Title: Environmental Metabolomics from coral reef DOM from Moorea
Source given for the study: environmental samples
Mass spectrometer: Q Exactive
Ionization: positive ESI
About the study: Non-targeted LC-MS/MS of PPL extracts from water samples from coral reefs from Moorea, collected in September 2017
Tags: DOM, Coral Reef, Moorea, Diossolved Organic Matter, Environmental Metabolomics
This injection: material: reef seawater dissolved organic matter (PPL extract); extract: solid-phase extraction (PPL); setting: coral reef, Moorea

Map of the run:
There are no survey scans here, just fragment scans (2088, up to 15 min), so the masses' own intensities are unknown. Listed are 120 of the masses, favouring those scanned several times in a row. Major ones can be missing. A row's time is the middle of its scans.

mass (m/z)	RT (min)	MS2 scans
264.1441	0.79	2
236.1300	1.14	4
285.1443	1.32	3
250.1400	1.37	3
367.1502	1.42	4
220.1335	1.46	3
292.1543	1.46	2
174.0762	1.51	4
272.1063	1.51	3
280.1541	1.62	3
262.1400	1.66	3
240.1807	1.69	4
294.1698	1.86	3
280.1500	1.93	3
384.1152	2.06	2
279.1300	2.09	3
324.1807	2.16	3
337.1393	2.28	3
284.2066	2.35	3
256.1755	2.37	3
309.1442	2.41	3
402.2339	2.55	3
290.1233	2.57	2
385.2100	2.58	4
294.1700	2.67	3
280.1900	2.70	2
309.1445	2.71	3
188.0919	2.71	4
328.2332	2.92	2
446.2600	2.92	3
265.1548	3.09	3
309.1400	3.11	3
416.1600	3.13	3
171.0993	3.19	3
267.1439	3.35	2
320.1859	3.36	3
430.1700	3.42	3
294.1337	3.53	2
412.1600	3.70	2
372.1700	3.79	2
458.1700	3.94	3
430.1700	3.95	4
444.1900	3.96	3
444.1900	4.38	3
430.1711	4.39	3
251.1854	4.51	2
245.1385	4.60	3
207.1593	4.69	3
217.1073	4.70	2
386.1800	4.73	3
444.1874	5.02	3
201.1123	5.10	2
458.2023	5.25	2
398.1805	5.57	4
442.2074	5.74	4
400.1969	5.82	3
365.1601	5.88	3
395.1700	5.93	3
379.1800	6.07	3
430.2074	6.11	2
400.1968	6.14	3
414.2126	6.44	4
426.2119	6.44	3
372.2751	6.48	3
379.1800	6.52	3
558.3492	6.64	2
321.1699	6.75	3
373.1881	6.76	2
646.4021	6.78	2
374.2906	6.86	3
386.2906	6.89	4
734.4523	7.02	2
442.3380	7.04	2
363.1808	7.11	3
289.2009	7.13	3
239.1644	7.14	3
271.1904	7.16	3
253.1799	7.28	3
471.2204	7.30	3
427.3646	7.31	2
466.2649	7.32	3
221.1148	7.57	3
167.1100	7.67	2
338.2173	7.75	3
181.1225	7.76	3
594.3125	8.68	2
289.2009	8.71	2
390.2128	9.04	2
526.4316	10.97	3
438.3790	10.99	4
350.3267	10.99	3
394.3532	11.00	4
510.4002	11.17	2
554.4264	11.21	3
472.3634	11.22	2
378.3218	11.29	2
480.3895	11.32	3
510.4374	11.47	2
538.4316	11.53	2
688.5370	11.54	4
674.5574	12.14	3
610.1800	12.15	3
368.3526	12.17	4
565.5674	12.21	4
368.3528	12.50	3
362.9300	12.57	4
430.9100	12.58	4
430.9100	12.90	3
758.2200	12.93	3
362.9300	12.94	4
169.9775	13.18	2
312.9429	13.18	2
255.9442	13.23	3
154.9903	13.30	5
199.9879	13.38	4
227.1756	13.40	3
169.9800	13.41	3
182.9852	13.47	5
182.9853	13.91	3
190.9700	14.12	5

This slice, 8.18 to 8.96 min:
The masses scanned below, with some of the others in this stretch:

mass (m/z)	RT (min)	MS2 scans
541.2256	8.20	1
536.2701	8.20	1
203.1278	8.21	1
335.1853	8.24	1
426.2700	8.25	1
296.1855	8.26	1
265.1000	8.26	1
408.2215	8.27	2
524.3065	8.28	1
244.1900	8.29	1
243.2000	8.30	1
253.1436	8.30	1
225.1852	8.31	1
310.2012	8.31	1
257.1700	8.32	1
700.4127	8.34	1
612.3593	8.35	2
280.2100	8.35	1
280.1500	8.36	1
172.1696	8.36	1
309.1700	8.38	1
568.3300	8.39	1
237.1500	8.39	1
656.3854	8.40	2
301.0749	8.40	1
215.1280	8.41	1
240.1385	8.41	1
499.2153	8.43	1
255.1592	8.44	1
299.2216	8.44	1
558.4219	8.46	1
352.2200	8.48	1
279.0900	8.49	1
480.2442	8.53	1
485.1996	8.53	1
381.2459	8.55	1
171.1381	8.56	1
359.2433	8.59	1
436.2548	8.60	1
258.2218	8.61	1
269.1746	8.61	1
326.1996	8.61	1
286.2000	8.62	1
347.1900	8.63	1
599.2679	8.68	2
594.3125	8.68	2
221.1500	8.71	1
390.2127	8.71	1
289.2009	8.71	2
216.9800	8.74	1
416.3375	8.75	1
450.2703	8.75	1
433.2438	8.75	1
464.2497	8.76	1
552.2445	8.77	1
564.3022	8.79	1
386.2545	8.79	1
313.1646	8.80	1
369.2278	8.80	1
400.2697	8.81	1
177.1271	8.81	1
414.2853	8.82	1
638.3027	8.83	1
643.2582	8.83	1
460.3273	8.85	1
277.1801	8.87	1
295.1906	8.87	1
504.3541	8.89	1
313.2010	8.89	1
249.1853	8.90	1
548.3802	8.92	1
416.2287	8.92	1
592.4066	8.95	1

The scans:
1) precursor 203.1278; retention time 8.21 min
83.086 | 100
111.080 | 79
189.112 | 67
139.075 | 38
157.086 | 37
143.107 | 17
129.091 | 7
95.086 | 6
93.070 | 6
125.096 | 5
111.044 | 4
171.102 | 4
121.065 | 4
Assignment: Ion C10H19O4+, likely [M+H]+ of C10H18O4; structure open. Class: Fatty Acyls.
Possible structures for C10H18O4 [M+H]+ (probability):
- 8-ethoxy-8-oxooctanoic acid, CCOC(=O)CCCCCCC(=O)O (0.18)
- Dimethyl suberate, COC(=O)CCCCCCC(=O)OC (0.13)
- Sebacic acid, O=C(O)CCCCCCCCC(=O)O (0.09)
- COC(=O)CCCCCCCC(=O)O (0.08)
- not listed (0.52)
Fragment ions:
- 83.086: C6H11+
- 93.070: C7H9+
- 95.086: C7H11+
- 111.044: C6H7O2+
- 111.080: C7H11O+ loss of C3H8O3
- 121.065: C8H9O+
- 125.096: C8H13O+ loss of C2H6O3
- 129.091: C7H13O2+ loss of C3H6O2
- 139.075: C8H11O2+
- 143.107: C8H15O2+ loss of C2H4O2
- 157.086: C8H13O3+ loss of C2H6O
- 171.102: C9H15O3+ loss of CH4O
- 189.112: C9H17O4+ loss of CH2

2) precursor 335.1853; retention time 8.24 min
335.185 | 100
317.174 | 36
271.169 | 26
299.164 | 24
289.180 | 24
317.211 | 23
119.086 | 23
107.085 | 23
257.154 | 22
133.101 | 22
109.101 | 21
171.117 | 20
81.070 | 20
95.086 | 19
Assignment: Composition C19H27O5+; not identified further.
Fragment ions:
- 81.070: C6H9+
- 95.086: C7H11+
- 107.085: C8H11+
- 109.101: C8H13+
- 119.086: C9H11+
- 133.101: C10H13+
- 171.117: C13H15+
- 257.154: C17H21O2+ loss of C2H6O3
- 271.169: C18H23O2+ loss of CH2O2 + H2O
- 289.180: C18H25O3+ loss of CH2O2
- 299.164: C19H23O3+ loss of 2 H2O
- 317.174: C19H25O4+ loss of H2O
- 335.185: precursor

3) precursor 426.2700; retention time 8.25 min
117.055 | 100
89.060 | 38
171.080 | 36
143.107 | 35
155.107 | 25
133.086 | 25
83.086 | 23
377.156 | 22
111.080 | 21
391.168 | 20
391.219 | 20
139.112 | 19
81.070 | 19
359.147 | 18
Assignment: Ion C19H40NO9+, likely [M+NH4]+ of C19H36O9; structure open. This scan alone may not settle the call.
Possible structures for C19H36O9 [M+NH4]+ (probability):
- COC(=O)CCCCCCOCCOCCOCCOCCOCC(=O)OC (in silico) (0.10)
- not listed (0.90)
Fragment ions:
- 81.070: C6H9+
- 83.086: C6H11+
- 89.060: C4H9O2+
- 111.080: C7H11O+
- 117.055: C5H9O3+
- 133.086: C6H13O3+
- 139.112: C9H15O+
- 143.107: C8H15O2+
- 155.107: C9H15O2+
- 171.080: C12H11O+

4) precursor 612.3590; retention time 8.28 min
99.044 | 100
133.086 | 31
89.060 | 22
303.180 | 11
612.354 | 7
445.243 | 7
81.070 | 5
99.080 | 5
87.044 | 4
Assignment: Ion C28H54NO13+, likely [M+NH4]+ of C28H50O13; structure open. Class: Carboxylic acids and derivatives.
Fragment ions:
- 81.070: C6H9+
- 87.044: C4H7O2+
- 89.060: C4H9O2+
- 99.044: C5H7O2+
- 99.080: C6H11O+
- 133.086: C6H13O3+
- 303.180: C15H27O6+
- 612.354: precursor

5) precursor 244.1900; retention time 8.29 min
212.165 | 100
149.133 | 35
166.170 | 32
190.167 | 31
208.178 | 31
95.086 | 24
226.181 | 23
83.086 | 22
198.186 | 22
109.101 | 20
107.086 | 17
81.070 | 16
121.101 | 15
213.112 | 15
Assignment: Composition C13H26NO3+; not identified further.
Fragment ions:
- 81.070: C6H9+
- 83.086: C6H11+
- 95.086: C7H11+
- 107.086: C8H11+
- 109.101: C8H13+
- 121.101: C9H13+
- 149.133: C11H17+
- 198.186: C12H24NO+ loss of CH2O2
- 212.165: C12H22NO2+ loss of CH4O
- 226.181: C13H24NO2+ loss of H2O

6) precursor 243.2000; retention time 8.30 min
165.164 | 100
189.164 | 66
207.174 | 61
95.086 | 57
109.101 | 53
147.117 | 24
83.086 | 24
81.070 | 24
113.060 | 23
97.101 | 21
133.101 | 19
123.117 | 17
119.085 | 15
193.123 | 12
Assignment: No annotation.

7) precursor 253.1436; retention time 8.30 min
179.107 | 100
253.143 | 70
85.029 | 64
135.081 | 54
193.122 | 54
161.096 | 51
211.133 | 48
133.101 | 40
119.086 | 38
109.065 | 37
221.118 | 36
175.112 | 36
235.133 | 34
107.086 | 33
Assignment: Level 4: C14H20O4 | [M+H]+.
Fragment ions:
- 85.029: C4H5O2+
- 107.086: C8H11+
- 109.065: C7H9O+
- 119.086: C9H11+
- 133.101: C10H13+
- 135.081: C9H11O+
- 161.096: C11H13O+ loss of C3H8O3
- 175.112: C12H15O+ loss of C2H6O3
- 179.107: C11H15O2+ loss of C3H6O2
- 193.122: C12H17O2+ loss of C2H4O2
- 211.133: C12H19O3+ loss of C2H2O
- 221.118: C13H17O3+ loss of CH4O
- 235.133: C14H19O3+ loss of H2O
- 253.143: precursor

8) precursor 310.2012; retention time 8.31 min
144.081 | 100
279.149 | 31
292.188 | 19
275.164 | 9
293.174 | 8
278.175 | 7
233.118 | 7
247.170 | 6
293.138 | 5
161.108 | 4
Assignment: Composition C17H28NO4+; not identified further.
Fragment ions:
- 233.118: C14H17O3+
- 247.170: C16H23O2+ loss of CH5NO2
- 275.164: C17H23O3+ loss of H2O + NH3
- 278.175: C16H24NO3+ loss of CH4O
- 293.174: C17H25O4+ loss of NH3

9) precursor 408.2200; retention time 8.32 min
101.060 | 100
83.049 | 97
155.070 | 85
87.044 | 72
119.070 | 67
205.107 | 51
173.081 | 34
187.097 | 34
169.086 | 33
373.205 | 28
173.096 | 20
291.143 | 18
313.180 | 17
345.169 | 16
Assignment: Fragments with one fitting formula: 173.081 C8H13O4+, 169.086 C9H13O3+, 155.070 C8H11O3+, 119.070 C5H11O3+, 101.060 C5H9O2+, 87.044 C4H7O2+, 83.049 C5H7O+. Tentative formulas, best first: C22H34NO4S+ 0.29.

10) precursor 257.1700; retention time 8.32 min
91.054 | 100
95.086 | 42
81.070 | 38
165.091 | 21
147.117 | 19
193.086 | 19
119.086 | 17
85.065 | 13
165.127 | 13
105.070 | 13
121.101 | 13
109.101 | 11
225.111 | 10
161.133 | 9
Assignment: Fragments with one fitting formula: 165.127 C11H17O+, 121.101 C9H13+, 109.101 C8H13+, 95.086 C7H11+, 85.065 C5H9O+, 81.070 C6H9+.

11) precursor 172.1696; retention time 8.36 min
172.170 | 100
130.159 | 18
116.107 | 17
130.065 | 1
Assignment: Ion C10H22NO+, likely [M+H]+ of C10H21NO; structure open. Class: Carboxylic acids and derivatives.
Possible structures for C10H21NO [M+H]+ (probability):
- N,N-Dibutylacetamide, CCCCN(CCCC)C(C)=O (0.17)
- not listed (0.83)
Fragment ions:
- 116.107: C6H14NO+ loss of C4H8
- 130.159: C8H20N+ loss of C2H2O
- 172.170: precursor

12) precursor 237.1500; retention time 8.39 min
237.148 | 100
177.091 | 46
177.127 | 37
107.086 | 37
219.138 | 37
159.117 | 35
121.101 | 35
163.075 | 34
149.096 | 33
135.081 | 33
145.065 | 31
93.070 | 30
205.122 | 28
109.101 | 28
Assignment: Fragments with one fitting formula: 159.117 C12H15+, 149.096 C10H13O+, 135.081 C9H11O+, 121.101 C9H13+, 109.101 C8H13+, 107.086 C8H11+, 93.070 C7H9+.

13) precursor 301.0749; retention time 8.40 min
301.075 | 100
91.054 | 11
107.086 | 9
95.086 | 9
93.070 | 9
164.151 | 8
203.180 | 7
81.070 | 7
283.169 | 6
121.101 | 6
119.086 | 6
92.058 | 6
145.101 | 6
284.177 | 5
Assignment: Ion formula probably C18H15NaOP+. This ion alone may not settle the call.

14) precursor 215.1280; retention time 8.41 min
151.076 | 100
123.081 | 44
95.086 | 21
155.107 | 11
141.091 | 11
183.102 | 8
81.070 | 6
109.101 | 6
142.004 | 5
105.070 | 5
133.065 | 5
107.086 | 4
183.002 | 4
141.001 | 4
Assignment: Ion C11H19O4+, likely [M+H]+ of C11H18O4; structure open.
Possible structures for C11H18O4 [M+H]+ (probability):
- COC(=O)CCC=CCCCC(=O)OC (in silico) (0.11)
- dimethyl 2-(4-methylpent-4-enyl)propanedioate, C=C(C)CCCC(C(=O)OC)C(=O)OC (0.09)
- dimethyl (Z)-3-methyloct-2-enedioate, COC(=O)C=C(C)CCCCC(=O)OC (0.04)
- not listed (0.76)
Fragment ions:
- 81.070: C6H9+
- 95.086: C7H11+
- 105.070: C8H9+
- 107.086: C8H11+
- 109.101: C8H13+
- 123.081: C8H11O+ loss of C3H8O3
- 133.065: C9H9O+
- 141.091: C8H13O2+ loss of C3H6O2
- 151.076: C9H11O2+
- 155.107: C9H15O2+ loss of C2H4O2
- 183.102: C10H15O3+ loss of CH4O

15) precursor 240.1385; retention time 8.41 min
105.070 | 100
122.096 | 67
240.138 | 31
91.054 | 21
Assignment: [M+H]+ of C16H17NO, probably 2-phenyl-N-(2-phenylethyl)acetamide, O=C(Cc1ccccc1)NCCc1ccccc1. Class: Benzene and substituted derivatives.
Possible structures for C16H17NO [M+H]+ (probability):
- 2-phenyl-N-(2-phenylethyl)acetamide, O=C(Cc1ccccc1)NCCc1ccccc1 (0.72)
- not listed (0.28)
Fragment ions:
- 91.054: C7H7+ benzyl/tropylium
- 105.070: C8H9+ (piece *CCc1ccccc1)
- 122.096: C8H12N+ (piece *NCCc1ccccc1)
- 240.138: precursor

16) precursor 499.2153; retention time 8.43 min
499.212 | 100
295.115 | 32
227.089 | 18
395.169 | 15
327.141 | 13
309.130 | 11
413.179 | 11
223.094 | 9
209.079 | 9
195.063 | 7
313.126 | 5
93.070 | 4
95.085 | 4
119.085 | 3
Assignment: Fragments with one fitting formula: 119.085 C9H11+, 95.085 C7H11+, 93.070 C7H9+. Tentative formulas, best first: C22H36NaO11+ 0.37.

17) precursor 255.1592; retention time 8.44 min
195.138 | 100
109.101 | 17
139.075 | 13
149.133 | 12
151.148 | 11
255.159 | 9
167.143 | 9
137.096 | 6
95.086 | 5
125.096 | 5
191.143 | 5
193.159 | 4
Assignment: Composition C14H23O4+; not identified further.
Fragment ions:
- 95.086: C7H11+
- 109.101: C8H13+
- 125.096: C8H13O+
- 137.096: C9H13O+
- 139.075: C8H11O2+
- 149.133: C11H17+
- 151.148: C11H19+
- 167.143: C11H19O+ loss of C3H4O3
- 191.143: C13H19O+ loss of CH2O2 + H2O
- 193.159: C13H21O+ loss of CH2O3
- 195.138: C12H19O2+ loss of C2H4O2
- 255.159: precursor

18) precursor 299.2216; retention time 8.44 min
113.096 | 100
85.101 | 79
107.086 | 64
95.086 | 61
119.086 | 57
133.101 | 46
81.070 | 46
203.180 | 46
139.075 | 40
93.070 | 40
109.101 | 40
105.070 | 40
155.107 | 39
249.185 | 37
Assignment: Ion C17H31O4+, likely [M+H]+ of C17H30O4; structure open.
Fragment ions:
- 81.070: C6H9+
- 85.101: C6H13+
- 93.070: C7H9+
- 95.086: C7H11+
- 105.070: C8H9+
- 107.086: C8H11+
- 109.101: C8H13+
- 113.096: C7H13O+
- 119.086: C9H11+
- 133.101: C10H13+
- 139.075: C8H11O2+
- 155.107: C9H15O2+
- 203.180: C15H23+
- 249.185: C16H25O2+

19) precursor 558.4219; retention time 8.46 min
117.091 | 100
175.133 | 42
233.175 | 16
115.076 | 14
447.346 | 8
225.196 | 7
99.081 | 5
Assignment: [M+NH4]+ of C27H56O10; best candidate, uncertain: PPG (9), CC(O)COC(C)COC(C)COC(C)COC(C)COC(C)COC(C)COC(C)COC(C)CO. Class: Organooxygen compounds.
Possible structures for C27H56O10 [M+NH4]+ (probability):
- PPG (9), CC(O)COC(C)COC(C)COC(C)COC(C)COC(C)COC(C)COC(C)COC(C)CO (0.67)
- not listed (0.33)
Fragment ions:
- 99.081: C6H11O+
- 115.076: C6H11O2+
- 117.091: C6H13O2+
- 175.133: C9H19O3+
- 233.175: C12H25O4+

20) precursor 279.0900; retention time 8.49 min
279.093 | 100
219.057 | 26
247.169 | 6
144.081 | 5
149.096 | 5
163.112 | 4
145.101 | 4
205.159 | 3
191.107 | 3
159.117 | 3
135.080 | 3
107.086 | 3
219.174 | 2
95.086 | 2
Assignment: Fragments with one fitting formula: 163.112 C11H15O+, 159.117 C12H15+, 149.096 C10H13O+, 145.101 C11H13+, 144.081 C10H10N+, 135.080 C9H11O+, 107.086 C8H11+, 95.086 C7H11+. Tentative formulas, best first: C14H16ClN2O2+ 0.33.

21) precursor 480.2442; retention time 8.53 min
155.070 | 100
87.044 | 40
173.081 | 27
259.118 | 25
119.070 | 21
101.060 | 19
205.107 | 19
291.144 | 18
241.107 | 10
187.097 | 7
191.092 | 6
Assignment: Ion C21H38NO11+, likely [M+NH4]+ of C21H34O11; structure open. Class: Carboxylic acids and derivatives.
Possible structures for C21H34O11 [M+NH4]+ (probability):
- COC(=O)CC(C)OC(=O)CC(C)OC(=O)CC(C)OC(=O)CC(C)OC(=O)CC(C)O (in silico) (0.18)
- not listed (0.82)
Fragment ions:
- 87.044: C4H7O2+
- 101.060: C5H9O2+
- 119.070: C5H11O3+
- 155.070: C8H11O3+
- 173.081: C8H13O4+
- 187.097: C9H15O4+
- 191.092: C8H15O5+
- 205.107: C9H17O5+
- 241.107: C12H17O5+
- 259.118: C12H19O6+
- 291.144: C13H23O7+

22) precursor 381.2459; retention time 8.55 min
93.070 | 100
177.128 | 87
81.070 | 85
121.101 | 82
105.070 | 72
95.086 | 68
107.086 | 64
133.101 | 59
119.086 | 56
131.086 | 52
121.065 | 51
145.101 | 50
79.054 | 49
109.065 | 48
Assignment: Tentative formulas, best first: C22H37O3S+ 0.57. Under C22H37O3S+: fragment formulas: 177.128 C12H17O+, 145.101 C11H13+, 133.101 C10H13+, 131.086 C10H11+, 121.101 C9H13+, 121.065 C8H9O+, 119.086 C9H11+, 109.065 C7H9O+, 107.086 C8H11+, 105.070 C8H9+, 95.086 C7H11+, 93.070 C7H9+, 81.070 C6H9+, 79.054 C6H7+.

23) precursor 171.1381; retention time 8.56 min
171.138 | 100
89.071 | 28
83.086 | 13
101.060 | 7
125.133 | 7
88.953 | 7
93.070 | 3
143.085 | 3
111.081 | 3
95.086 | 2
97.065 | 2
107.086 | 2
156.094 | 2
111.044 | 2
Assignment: Ion C10H19O2+, likely [M+H]+ of C10H18O2; structure open.

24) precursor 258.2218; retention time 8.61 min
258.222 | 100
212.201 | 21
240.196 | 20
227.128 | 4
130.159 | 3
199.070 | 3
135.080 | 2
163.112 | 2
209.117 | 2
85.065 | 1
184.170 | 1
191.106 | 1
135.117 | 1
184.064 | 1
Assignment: No annotation.

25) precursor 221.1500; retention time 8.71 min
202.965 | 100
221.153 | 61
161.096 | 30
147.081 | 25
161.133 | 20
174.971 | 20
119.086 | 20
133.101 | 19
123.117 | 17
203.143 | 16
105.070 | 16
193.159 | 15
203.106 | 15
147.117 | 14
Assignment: Fragments with one fitting formula: 123.117 C9H15+.

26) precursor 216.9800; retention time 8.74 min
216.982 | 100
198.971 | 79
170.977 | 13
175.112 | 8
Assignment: Ion C9H7Cl2O2+, likely [M+H]+ of C9H6Cl2O2; structure open.
Fragment ions:
- 170.977: C8H5Cl2+ loss of CH2O2
- 198.971: C9H5Cl2O+ loss of H2O
- 216.982: precursor

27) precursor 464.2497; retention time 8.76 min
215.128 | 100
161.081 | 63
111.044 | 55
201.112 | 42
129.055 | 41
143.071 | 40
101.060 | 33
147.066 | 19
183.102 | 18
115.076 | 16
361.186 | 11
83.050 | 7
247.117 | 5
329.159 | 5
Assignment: Ion C21H38NO10+, likely [M+NH4]+ of C21H34O10; structure open. This scan alone may not settle the call.
Fragment ions:
- 83.050: C5H7O+
- 101.060: C5H9O2+
- 111.044: C6H7O2+
- 115.076: C6H11O2+
- 129.055: C6H9O3+
- 143.071: C7H11O3+
- 147.066: C6H11O4+
- 161.081: C7H13O4+
- 183.102: C10H15O3+
- 201.112: C10H17O4+
- 215.128: C11H19O4+
- 247.117: C11H19O6+
- 329.159: C16H25O7+
- 361.186: C17H29O8+

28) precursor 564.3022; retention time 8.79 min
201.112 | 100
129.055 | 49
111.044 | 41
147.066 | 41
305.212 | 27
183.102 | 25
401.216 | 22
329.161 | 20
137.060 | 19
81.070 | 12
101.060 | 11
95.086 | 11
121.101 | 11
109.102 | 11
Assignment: Ion formula probably C26H46NO12+.
Fragment ions:
- 81.070: C6H9+
- 95.086: C7H11+
- 101.060: C5H9O2+
- 109.102: C8H13+
- 111.044: C6H7O2+
- 121.101: C9H13+
- 129.055: C6H9O3+
- 137.060: C8H9O2+
- 147.066: C6H11O4+
- 183.102: C10H15O3+
- 201.112: C10H17O4+
- 305.212: C19H29O3+

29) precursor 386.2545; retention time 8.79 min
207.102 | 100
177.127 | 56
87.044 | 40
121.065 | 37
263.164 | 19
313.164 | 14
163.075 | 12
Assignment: [M+NH4]+ of C20H32O6, probably Cc1cc(CCC(=O)OCCOCCOCCO)cc(C(C)(C)C)c1O. Class: Benzene and substituted derivatives.
Possible structures for C20H32O6 [M+NH4]+ (probability):
- Cc1cc(CCC(=O)OCCOCCOCCO)cc(C(C)(C)C)c1O (0.80)
- not listed (0.20)
Fragment ions:
- 87.044: C4H7O2+
- 121.065: C8H9O+
- 163.075: C10H11O2+
- 177.127: C12H17O+ (piece *Cc1cc(C)c(O)c(C(C)(C)C)c1)
- 207.102: C12H15O3+
- 313.164: C16H25O6+ (piece *c1cc(CCC(=O)OCCOCCOCCO)cc(C)c1O)

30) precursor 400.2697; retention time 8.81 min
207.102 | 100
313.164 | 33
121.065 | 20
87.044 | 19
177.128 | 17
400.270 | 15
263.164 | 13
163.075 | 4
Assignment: [M+NH4]+ of C21H34O6; best candidate, uncertain: COCCOCCOCCOC(=O)CCc1cc(C)c(O)c(C(C)(C)C)c1.
Possible structures for C21H34O6 [M+NH4]+ (probability):
- COCCOCCOCCOC(=O)CCc1cc(C)c(O)c(C(C)(C)C)c1 (0.53)
- not listed (0.47)
Fragment ions:
- 87.044: C4H7O2+
- 121.065: C8H9O+
- 163.075: C10H11O2+
- 177.128: C12H17O+
- 207.102: C12H15O3+
- 313.164: C16H25O6+ loss of C5H13N
- 400.270: precursor

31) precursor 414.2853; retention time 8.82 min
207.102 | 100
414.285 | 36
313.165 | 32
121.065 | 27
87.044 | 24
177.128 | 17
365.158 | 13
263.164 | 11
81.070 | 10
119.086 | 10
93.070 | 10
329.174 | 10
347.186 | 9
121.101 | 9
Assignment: Ion C22H40NO6+, likely [M+NH4]+ of C22H36O6; structure open.
Possible structures for C22H36O6 [M+NH4]+ (probability):
- CCOCCOCCOCCOC(=O)CCc1cc(C)c(O)c(C(C)(C)C)c1 (in silico) (0.16)
- not listed (0.84)
Fragment ions:
- 81.070: C6H9+
- 87.044: C4H7O2+
- 93.070: C7H9+
- 119.086: C9H11+
- 121.065: C8H9O+
- 121.101: C9H13+
- 177.128: C12H17O+
- 207.102: C12H15O3+
- 313.165: C16H25O6+
- 414.285: precursor

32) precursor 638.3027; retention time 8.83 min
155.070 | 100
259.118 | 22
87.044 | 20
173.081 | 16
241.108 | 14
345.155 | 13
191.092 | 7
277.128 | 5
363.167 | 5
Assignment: [M+NH4]+ of C28H44O15, probably CC(O)CC(=O)OC(C)CC(=O)OC(C)CC(=O)OC(C)CC(=O)OC(C)CC(=O)OC(C)CC(=O)OC(C)CC(=O)O. Class: Carboxylic acids and derivatives.
Possible structures for C28H44O15 [M+NH4]+ (probability):
- CC(O)CC(=O)OC(C)CC(=O)OC(C)CC(=O)OC(C)CC(=O)OC(C)CC(=O)OC(C)CC(=O)OC(C)CC(=O)O (0.75)
- not listed (0.25)
Fragment ions:
- 87.044: C4H7O2+
- 155.070: C8H11O3+
- 173.081: C8H13O4+
- 191.092: C8H15O5+
- 241.108: C12H17O5+
- 259.118: C12H19O6+
- 277.128: C12H21O7+
- 345.155: C16H25O8+
- 363.167: C16H27O9+

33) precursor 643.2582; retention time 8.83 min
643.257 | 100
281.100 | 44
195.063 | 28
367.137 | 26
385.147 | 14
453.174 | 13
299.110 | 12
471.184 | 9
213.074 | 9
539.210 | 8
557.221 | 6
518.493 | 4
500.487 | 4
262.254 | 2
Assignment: Elutes with scan 32, and the two masses fit one molecule, C28H44O15, as [M+NH4]+ there and [M+Na]+ here. [M+Na]+ of C28H44O15; best candidate, uncertain: CC(O)CC(=O)OC(C)CC(=O)OC(C)CC(=O)OC(C)CC(=O)OC(C)CC(=O)OC(C)CC(=O)OC(C)CC(=O)O. Class: Carboxylic acids and derivatives.
Possible structures for C28H44O15 [M+Na]+ (probability):
- CC(O)CC(=O)OC(C)CC(=O)OC(C)CC(=O)OC(C)CC(=O)OC(C)CC(=O)OC(C)CC(=O)OC(C)CC(=O)O (0.53)
- not listed (0.47)
Fragment ions:
- 195.063: C8H12NaO4+
- 213.074: C8H14NaO5+
- 281.100: C12H18NaO6+
- 299.110: C12H20NaO7+
- 367.137: C16H24NaO8+
- 385.147: C16H26NaO9+
- 453.174: C20H30NaO10+
- 471.184: C20H32NaO11+
- 539.210: C24H36NaO12+
- 557.221: C24H38NaO13+ loss of C4H6O2
- 643.257: precursor

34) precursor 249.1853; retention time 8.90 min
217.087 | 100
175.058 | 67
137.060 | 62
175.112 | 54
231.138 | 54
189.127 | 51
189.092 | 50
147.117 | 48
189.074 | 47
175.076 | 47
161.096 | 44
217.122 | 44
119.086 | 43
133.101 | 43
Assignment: Composition C16H25O2+; not identified further.
Fragment ions:
- 119.086: C9H11+
- 133.101: C10H13+
- 137.060: C8H9O2+
- 147.117: C11H15+
- 161.096: C11H13O+ loss of C5H12O
- 175.112: C12H15O+ loss of C4H10O
- 189.127: C13H17O+ loss of C3H8O

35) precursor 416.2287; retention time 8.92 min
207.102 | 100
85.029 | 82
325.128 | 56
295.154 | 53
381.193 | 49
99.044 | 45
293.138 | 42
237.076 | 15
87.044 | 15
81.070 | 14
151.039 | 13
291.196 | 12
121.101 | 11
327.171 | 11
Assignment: Ion C20H34NO8+, likely [M+NH4]+ of C20H30O8; structure open.
Fragment ions:
- 81.070: C6H9+
- 85.029: C4H5O2+
- 87.044: C4H7O2+
- 99.044: C5H7O2+
- 121.101: C9H13+
- 151.039: C8H7O3+
- 207.102: C12H15O3+
- 291.196: C18H27O3+
- 295.154: C16H23O5+

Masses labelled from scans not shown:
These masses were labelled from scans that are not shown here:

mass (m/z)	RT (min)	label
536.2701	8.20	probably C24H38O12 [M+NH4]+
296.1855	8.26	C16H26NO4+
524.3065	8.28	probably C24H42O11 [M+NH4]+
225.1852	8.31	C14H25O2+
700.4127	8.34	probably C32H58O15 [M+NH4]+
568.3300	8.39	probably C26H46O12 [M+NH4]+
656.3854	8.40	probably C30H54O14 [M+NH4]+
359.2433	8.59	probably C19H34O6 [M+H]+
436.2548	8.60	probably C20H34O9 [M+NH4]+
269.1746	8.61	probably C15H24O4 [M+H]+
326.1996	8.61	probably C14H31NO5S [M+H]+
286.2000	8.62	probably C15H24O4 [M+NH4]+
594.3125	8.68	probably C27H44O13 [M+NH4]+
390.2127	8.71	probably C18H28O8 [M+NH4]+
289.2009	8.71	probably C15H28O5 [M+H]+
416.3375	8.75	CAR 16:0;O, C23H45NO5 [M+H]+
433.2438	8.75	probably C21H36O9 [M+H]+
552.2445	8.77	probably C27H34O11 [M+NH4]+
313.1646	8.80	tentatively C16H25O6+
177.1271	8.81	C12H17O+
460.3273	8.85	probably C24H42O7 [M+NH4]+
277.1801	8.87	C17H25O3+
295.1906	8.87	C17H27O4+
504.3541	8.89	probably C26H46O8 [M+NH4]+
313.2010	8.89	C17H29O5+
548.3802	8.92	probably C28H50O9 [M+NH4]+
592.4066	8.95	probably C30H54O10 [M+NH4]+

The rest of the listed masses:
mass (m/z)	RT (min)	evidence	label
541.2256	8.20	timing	probably [M+Na]+ of the molecule that gives 536.2701 (C24H38O12)
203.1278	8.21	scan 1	probably C10H18O4 [M+H]+
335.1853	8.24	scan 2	C19H27O5+
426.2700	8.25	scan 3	probably C19H36O9 [M+NH4]+
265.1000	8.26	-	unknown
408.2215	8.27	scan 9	unknown
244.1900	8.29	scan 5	C13H26NO3+
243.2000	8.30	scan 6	unknown
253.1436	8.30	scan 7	probably C14H20O4 [M+H]+
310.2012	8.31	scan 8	C17H28NO4+
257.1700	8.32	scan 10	unknown
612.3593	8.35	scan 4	probably C28H50O13 [M+NH4]+
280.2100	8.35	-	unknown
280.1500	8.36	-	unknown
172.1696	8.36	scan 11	probably C10H21NO [M+H]+
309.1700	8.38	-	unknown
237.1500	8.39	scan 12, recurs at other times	unknown (perhaps background, or a peak's tail)
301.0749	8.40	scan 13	tentatively C18H15NaOP+
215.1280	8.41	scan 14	probably C11H18O4 [M+H]+
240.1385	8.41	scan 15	likely 2-phenyl-N-(2-phenylethyl)acetamide, C16H17NO [M+H]+
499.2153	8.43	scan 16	unknown
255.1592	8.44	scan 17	C14H23O4+
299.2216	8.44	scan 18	probably C17H30O4 [M+H]+
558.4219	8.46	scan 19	tentatively PPG (9), C27H56O10 [M+NH4]+, usually a lab contaminant
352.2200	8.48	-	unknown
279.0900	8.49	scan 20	unknown
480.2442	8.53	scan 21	probably C21H34O11 [M+NH4]+
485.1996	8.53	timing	probably [M+Na]+ of the molecule that gives 480.2442 (C21H34O11)
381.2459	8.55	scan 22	unknown
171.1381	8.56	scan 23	probably C10H18O2 [M+H]+
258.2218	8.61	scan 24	unknown
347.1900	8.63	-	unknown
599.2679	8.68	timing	probably [M+Na]+ of the molecule that gives 594.3125 (C27H44O13)
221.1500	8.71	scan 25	unknown
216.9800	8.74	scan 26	probably C9H6Cl2O2 [M+H]+
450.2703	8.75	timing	probably [M+NH4]+ of the molecule that gives 433.2438 (C21H36O9)
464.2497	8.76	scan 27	probably C21H34O10 [M+NH4]+
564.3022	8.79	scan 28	tentatively C26H46NO12+
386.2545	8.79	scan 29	likely Cc1cc(CCC(=O)OCCOCCOCCO)cc(C(C)(C)C)c1O, C20H32O6 [M+NH4]+, usually a lab contaminant
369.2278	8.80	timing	probably [M+H]+ of the molecule that gives 386.2545 (likely Cc1cc(CCC(=O)OCCOCCOCCO)cc(C(C)(C)C)c1O), usually a lab contaminant
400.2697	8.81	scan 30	tentatively COCCOCCOCCOC(=O)CCc1cc(C)c(O)c(C(C)(C)C)c1, C21H34O6 [M+NH4]+, usually a lab contaminant
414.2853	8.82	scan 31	probably C22H36O6 [M+NH4]+
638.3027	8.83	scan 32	likely CC(O)CC(=O)OC(C)CC(=O)OC(C)CC(=O)OC(C)CC(=O)OC(C)CC(=O)OC(C)CC(=O)OC(C)CC(=O)O, C28H44O15 [M+NH4]+, usually a lab contaminant
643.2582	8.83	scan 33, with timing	probably [M+Na]+ of the molecule that gives 638.3027 (C28H44O15), usually a lab contaminant
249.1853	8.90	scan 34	C16H25O2+
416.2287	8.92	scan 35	probably C20H30O8 [M+NH4]+

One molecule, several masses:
- At 8.20 min, 2 masses probably come from one molecule, C24H38O12: 536.2701 [M+NH4]+ and 541.2256 [M+Na]+.
- At 8.53 min, 2 masses probably come from one molecule, C21H34O11: 480.2442 [M+NH4]+ and 485.1996 [M+Na]+.
- At 8.68 min, 2 masses probably come from one molecule, C27H44O13: 594.3125 [M+NH4]+ and 599.2679 [M+Na]+.
- At 8.75 min, 2 masses probably come from one molecule, C21H36O9: 433.2438 [M+H]+ and 450.2703 [M+NH4]+.
- At 8.79 min, 2 masses probably come from one molecule, likely Cc1cc(CCC(=O)OCCOCCOCCO)cc(C(C)(C)C)c1O (C20H32O6), usually a lab contaminant: 386.2545 [M+NH4]+ and 369.2278 [M+H]+.
- At 8.83 min, 2 masses probably come from one molecule, likely CC(O)CC(=O)OC(C)CC(=O)OC(C)CC(=O)OC(C)CC(=O)OC(C)CC(=O)OC(C)CC(=O)OC(C)CC(=O)O (C28H44O15), usually a lab contaminant: 638.3027 [M+NH4]+ and 643.2582 [M+Na]+.